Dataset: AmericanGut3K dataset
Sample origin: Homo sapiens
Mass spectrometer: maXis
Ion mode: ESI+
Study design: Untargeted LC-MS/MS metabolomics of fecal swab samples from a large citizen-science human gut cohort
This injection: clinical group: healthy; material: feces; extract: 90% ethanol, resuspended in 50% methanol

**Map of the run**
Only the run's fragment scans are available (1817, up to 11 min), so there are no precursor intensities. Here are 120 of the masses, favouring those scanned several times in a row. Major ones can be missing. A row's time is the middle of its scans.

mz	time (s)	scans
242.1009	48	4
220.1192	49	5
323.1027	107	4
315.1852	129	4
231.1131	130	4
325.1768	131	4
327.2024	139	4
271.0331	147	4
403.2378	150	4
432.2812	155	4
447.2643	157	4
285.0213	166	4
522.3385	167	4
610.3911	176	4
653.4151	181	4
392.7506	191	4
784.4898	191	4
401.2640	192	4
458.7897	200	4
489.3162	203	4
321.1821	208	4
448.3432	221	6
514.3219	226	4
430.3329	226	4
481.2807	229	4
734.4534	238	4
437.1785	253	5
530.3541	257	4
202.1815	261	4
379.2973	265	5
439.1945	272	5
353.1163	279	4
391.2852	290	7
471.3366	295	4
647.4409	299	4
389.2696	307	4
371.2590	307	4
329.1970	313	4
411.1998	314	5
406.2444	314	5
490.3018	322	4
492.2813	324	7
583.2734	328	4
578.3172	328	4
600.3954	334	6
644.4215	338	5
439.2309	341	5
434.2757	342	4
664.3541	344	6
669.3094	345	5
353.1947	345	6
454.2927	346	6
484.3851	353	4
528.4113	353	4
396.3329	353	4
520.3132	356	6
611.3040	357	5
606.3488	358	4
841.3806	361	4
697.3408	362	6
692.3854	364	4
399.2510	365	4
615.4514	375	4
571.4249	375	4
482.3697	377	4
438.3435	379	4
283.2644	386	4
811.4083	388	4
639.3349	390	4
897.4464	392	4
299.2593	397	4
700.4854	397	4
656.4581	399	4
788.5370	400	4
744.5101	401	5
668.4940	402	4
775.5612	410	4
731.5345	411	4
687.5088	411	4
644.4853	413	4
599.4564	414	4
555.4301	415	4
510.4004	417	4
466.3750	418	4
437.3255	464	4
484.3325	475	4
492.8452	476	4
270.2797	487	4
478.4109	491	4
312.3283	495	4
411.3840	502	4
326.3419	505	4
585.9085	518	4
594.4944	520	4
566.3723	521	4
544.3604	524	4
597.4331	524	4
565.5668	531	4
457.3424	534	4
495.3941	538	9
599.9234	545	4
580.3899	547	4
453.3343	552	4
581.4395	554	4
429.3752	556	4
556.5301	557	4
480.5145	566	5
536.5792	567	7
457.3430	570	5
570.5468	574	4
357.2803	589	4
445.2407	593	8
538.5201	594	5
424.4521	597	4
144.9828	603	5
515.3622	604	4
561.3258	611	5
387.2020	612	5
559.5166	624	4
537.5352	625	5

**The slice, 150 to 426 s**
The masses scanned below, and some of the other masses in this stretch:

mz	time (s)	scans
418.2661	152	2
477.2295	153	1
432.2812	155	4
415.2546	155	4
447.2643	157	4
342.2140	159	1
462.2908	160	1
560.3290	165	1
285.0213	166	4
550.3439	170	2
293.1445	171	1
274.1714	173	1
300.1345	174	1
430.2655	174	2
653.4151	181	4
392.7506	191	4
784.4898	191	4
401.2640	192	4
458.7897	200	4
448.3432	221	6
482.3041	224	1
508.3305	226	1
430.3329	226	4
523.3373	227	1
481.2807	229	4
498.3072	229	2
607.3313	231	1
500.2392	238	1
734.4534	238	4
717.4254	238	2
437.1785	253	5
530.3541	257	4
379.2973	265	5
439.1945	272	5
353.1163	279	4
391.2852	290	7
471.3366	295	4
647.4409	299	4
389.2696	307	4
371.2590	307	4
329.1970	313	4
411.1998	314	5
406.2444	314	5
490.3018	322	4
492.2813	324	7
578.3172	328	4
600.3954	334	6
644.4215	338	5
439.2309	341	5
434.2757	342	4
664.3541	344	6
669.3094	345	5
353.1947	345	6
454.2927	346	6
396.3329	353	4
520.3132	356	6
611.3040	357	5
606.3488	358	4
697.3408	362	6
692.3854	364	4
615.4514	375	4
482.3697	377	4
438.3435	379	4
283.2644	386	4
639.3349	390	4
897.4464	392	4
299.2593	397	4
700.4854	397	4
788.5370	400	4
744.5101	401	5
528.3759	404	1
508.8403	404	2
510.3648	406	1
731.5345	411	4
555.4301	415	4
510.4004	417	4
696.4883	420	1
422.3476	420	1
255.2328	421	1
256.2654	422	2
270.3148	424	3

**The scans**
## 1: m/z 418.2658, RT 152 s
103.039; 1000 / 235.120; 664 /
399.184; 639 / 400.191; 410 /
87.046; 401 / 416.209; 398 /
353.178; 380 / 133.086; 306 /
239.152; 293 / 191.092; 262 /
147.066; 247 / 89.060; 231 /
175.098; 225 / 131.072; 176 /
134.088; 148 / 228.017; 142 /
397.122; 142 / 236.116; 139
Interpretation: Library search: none. No formula scored well. By mass alone: 103.039 C4H7O3+, 89.060 C4H9O2+. Possible markers: 89.060 (polyethylene glycol unit).

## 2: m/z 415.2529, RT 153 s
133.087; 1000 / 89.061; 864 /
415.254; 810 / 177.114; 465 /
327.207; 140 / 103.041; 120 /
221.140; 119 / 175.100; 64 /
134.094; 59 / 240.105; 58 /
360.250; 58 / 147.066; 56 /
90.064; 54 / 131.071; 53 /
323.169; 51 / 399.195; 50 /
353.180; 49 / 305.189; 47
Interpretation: Composition C18H39O10+; not identified further. This scan alone may not settle the call.

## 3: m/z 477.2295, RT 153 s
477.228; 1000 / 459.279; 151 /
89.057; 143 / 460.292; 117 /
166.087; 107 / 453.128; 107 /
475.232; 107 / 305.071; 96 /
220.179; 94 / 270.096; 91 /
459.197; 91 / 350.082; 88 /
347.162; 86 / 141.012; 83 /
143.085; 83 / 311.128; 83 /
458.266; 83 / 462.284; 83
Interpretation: Ion formula probably C20H38NaO11+. This ion alone may not settle the call.

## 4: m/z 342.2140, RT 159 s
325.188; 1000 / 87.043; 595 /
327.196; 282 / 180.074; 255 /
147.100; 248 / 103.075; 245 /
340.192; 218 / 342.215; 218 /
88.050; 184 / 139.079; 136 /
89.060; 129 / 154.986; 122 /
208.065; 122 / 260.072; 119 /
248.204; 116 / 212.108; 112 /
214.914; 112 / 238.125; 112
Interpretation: Ion formula probably C14H32NO8+. This scan alone may not settle the call.

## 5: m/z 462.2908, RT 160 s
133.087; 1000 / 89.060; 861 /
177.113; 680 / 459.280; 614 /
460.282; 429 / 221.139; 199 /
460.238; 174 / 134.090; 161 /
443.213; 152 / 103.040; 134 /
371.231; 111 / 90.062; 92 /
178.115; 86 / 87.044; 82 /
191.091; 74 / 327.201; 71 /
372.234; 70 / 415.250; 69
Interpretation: C19H44NO11+; most likely C19H40O11 as [M+NH4]+. No structure assigned. This scan alone may not settle the call.
Chance of each structure for C19H40O11 [M+NH4]+:
OCCOCCOCCOCCOCCOCCOCCOCCOCCOCO (0.23)
COC(O)COCCOCCOCCOCCOCCOCCOCCOCCO (0.03)
not listed (0.74)

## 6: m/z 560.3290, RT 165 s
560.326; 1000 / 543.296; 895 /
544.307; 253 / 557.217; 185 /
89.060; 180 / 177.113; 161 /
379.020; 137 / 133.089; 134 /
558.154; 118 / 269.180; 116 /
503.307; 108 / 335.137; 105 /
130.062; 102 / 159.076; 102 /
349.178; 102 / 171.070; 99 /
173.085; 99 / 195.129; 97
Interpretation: Ion formula probably C24H50NO13+. This scan alone may not settle the call.

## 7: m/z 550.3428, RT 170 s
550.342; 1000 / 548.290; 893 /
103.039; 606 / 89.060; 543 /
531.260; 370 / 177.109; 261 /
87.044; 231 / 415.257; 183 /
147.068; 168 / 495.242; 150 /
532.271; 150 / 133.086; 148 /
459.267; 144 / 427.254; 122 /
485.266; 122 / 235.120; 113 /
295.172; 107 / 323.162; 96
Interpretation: Ion formula probably C23H52NO13+.

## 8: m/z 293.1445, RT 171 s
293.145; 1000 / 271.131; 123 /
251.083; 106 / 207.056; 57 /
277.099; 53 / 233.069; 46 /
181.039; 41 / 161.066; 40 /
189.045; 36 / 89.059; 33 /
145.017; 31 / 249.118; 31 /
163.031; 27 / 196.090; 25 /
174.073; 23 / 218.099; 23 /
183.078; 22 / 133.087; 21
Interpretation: Likely calcium adduct ion: CaC15H25O3+.

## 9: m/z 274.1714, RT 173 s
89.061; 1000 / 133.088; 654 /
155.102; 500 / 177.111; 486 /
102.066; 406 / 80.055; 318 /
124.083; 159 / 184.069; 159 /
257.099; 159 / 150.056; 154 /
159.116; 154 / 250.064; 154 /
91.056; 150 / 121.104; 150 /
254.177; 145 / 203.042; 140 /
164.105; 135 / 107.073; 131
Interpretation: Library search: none. No formula scored well.

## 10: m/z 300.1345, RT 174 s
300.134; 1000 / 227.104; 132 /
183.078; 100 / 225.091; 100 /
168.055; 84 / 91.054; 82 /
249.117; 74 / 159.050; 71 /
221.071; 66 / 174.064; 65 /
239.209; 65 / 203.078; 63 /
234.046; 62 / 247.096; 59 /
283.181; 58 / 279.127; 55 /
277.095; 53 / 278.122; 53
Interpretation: Ion formula probably C16H18N3O3+. This scan alone may not settle the call.

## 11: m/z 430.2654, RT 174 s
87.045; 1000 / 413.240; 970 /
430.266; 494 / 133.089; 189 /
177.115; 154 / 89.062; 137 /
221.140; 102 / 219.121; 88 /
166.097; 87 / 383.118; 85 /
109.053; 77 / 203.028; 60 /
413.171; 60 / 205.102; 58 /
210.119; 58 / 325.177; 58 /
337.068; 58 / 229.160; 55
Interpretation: Ion formula probably C18H40NO10+. This ion alone may not settle the call.

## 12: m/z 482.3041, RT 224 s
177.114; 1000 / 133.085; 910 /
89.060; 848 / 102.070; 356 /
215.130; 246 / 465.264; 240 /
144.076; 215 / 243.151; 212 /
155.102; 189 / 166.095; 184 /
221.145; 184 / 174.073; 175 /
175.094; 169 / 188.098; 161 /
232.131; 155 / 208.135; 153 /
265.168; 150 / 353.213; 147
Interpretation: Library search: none. No formula scored well. By mass alone: 144.076 C5H10N3O2+, 89.060 C4H9O2+. Possible markers: 89.060 (polyethylene glycol unit).

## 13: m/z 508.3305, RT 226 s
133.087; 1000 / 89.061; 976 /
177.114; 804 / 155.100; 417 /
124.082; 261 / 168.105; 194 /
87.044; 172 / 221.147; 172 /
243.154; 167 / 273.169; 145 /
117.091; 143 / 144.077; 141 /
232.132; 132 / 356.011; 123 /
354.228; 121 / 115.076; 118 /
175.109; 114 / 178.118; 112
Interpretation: Ion formula probably C28H46NO7+. This scan alone may not settle the call.

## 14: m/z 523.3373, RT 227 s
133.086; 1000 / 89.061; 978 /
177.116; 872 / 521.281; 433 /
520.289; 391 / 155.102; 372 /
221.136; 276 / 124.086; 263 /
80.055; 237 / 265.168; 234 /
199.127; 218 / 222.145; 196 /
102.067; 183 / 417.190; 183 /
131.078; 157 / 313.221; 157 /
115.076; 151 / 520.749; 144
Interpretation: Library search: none. No formula scored well. By mass alone: 115.076 C6H11O2+.

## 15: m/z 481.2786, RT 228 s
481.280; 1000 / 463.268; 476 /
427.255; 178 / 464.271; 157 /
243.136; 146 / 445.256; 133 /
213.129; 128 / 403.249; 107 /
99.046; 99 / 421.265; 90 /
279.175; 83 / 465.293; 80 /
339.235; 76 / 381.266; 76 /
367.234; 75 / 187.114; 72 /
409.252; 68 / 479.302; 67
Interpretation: Ion formula probably C26H41O8+. This scan alone may not settle the call.

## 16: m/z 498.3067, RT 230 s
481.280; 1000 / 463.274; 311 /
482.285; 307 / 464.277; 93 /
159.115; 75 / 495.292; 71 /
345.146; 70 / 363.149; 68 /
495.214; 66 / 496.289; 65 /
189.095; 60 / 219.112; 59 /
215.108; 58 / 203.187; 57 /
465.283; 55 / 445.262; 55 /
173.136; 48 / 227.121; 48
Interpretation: Ion formula probably C26H44NO8+. This scan alone may not settle the call.

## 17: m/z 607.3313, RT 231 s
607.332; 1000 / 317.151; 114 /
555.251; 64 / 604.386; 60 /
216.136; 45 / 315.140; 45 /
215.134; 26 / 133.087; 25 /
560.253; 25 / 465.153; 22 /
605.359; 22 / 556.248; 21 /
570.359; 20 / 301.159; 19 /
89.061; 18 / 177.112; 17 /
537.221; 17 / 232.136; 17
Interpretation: Ion formula probably C29H51O13+. This scan alone may not settle the call.

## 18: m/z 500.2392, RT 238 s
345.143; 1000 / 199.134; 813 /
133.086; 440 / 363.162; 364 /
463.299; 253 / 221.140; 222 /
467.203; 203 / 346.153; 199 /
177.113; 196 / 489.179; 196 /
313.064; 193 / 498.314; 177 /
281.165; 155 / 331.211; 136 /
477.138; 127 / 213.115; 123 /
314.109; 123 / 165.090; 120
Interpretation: Ion formula probably C26H34N3O7+. This scan alone may not settle the call.

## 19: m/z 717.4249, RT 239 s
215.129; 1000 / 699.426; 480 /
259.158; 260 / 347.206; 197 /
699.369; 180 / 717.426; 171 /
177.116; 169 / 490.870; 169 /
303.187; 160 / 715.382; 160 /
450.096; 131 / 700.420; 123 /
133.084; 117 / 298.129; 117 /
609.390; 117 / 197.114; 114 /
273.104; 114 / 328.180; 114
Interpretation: Composition C33H65O16+; not identified further. This scan alone may not settle the call.

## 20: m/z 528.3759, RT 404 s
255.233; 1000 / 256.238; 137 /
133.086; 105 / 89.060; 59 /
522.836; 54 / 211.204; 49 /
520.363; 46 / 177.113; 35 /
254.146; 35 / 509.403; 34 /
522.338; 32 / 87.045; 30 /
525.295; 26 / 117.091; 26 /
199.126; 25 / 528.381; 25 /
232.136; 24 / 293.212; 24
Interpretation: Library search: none. No formula scored well. By mass alone: 89.060 C4H9O2+.

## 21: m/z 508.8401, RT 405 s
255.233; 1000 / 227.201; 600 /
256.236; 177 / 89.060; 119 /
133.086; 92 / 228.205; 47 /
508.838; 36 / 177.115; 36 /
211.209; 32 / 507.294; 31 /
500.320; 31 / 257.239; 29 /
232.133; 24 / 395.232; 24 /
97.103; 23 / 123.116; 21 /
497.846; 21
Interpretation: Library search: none. No formula scored well. By mass alone: 89.060 C4H9O2+.

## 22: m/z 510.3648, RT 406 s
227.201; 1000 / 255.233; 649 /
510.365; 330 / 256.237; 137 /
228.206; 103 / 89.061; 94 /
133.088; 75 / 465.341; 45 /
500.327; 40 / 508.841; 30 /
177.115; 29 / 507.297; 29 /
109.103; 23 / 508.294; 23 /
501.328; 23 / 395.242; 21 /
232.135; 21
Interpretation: Ion formula probably C25H52NO9+.
Chance of each structure for C25H48O9 [M+NH4]+:
CCCCCCCCCCCC(=O)OCCOCCOCCOCCOCCOCC(=O)OC (0.42)
CCCCCCCCCCCC(=O)OCCOCCOCCOCCOCCOCCC(=O)O (0.12)
not listed (0.46)

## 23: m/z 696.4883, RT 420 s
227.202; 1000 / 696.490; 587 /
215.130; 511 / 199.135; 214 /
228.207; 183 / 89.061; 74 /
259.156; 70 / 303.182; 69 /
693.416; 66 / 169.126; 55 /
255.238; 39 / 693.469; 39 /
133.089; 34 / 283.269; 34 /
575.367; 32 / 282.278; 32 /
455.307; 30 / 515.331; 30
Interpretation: Ion formula probably C35H70NO12+.

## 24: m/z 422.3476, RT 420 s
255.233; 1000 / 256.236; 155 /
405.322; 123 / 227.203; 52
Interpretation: Composition C22H48NO6+; not identified further. Much of the strong signal is not assigned to this ion.

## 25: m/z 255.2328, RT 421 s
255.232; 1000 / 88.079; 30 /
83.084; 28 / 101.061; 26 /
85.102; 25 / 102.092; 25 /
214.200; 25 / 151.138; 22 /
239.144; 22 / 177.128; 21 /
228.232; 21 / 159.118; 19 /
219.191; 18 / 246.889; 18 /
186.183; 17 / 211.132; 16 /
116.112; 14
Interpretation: Ion formula probably C16H31O2+. This scan alone may not settle the call.

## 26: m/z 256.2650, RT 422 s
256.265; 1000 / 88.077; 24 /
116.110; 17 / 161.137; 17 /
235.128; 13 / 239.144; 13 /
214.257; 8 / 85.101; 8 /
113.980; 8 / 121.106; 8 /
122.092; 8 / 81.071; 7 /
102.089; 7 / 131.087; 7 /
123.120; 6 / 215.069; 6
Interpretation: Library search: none. No formula scored well. By mass alone: 85.101 C6H13+.

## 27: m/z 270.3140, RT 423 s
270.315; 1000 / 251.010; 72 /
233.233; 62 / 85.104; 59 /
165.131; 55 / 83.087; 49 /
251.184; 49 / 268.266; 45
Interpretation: Composition C18H40N+; not identified further. This scan alone may not settle the call.

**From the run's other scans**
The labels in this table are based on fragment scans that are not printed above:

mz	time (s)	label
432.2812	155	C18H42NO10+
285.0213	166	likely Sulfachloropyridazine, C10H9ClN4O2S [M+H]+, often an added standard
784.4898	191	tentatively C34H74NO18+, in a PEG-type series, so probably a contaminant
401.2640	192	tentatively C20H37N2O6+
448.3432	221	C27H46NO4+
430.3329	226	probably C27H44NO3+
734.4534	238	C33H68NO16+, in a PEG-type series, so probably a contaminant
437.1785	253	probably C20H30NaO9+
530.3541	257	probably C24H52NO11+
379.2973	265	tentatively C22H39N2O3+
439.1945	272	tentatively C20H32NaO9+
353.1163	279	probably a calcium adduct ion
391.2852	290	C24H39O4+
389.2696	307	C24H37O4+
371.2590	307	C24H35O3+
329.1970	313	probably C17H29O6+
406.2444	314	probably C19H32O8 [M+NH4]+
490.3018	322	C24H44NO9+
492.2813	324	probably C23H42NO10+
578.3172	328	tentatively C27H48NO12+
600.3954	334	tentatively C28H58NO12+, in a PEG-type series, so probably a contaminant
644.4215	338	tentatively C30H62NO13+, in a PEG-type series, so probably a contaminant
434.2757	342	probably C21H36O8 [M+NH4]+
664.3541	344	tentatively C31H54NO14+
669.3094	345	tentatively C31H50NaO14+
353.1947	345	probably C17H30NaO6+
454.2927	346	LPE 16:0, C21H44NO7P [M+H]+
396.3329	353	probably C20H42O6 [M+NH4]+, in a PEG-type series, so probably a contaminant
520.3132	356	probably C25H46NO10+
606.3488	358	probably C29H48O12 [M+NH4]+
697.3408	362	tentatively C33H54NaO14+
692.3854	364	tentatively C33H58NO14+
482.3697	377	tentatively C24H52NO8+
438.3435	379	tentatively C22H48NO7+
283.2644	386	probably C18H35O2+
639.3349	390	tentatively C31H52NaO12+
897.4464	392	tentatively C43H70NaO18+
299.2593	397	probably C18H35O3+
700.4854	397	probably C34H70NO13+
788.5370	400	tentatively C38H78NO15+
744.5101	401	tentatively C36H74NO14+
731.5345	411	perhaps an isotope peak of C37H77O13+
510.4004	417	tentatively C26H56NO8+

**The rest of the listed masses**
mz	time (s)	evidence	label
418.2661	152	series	probably an ethoxylated polymer, in a series with steps of C2H4O
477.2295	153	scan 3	tentatively C20H38NaO11+
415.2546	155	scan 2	probably C18H39O10+
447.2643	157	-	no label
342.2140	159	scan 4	tentatively C14H32NO8+
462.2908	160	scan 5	probably C19H40O11 [M+NH4]+, in a PEG-type series, so probably a contaminant
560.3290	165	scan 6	tentatively C24H50NO13+
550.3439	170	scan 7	tentatively C23H52NO13+, in a PEG-type series, so probably a contaminant
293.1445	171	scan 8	probably a calcium adduct ion
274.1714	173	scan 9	no label
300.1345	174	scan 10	tentatively C16H18N3O3+
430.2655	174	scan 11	tentatively C18H40NO10+
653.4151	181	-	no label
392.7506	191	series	probably an ethoxylated polymer, in a series with steps of C2H4O
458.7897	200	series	probably an ethoxylated polymer, in a series with steps of C2H4O
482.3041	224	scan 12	no label
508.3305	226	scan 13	tentatively C28H46NO7+
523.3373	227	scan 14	no label
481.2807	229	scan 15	tentatively C26H41O8+
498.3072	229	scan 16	tentatively C26H44NO8+
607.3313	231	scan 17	tentatively C29H51O13+
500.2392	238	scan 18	tentatively C26H34N3O7+
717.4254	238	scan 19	probably C33H65O16+, in a PEG-type series, so probably a contaminant
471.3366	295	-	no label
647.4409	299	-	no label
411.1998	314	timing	probably [M+Na]+ of the molecule that gives 406.2444 (C19H32O8)
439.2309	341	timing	probably [M+Na]+ of the molecule that gives 434.2757 (C21H36O8)
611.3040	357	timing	probably [M+Na]+ of the molecule that gives 606.3488 (C29H48O12)
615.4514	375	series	probably an ethoxylated polymer, in a series with steps of C2H4O
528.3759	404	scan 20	no label
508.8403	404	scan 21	no label
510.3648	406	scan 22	tentatively C25H52NO9+
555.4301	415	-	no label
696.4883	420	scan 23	tentatively C35H70NO12+
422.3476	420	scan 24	probably C22H48NO6+ (the spectrum may be mixed)
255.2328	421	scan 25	tentatively C16H31O2+
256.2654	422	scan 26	no label
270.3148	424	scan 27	probably C18H40N+

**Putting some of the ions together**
- At 314 s, 2 masses probably come from one molecule, C19H32O8: 406.2444 [M+NH4]+ and 411.1998 [M+Na]+.
- At 342 s, 2 masses probably come from one molecule, C21H36O8: 434.2757 [M+NH4]+ and 439.2309 [M+Na]+.
- At 358 s, 2 masses probably come from one molecule, C29H48O12: 606.3488 [M+NH4]+ and 611.3040 [M+Na]+.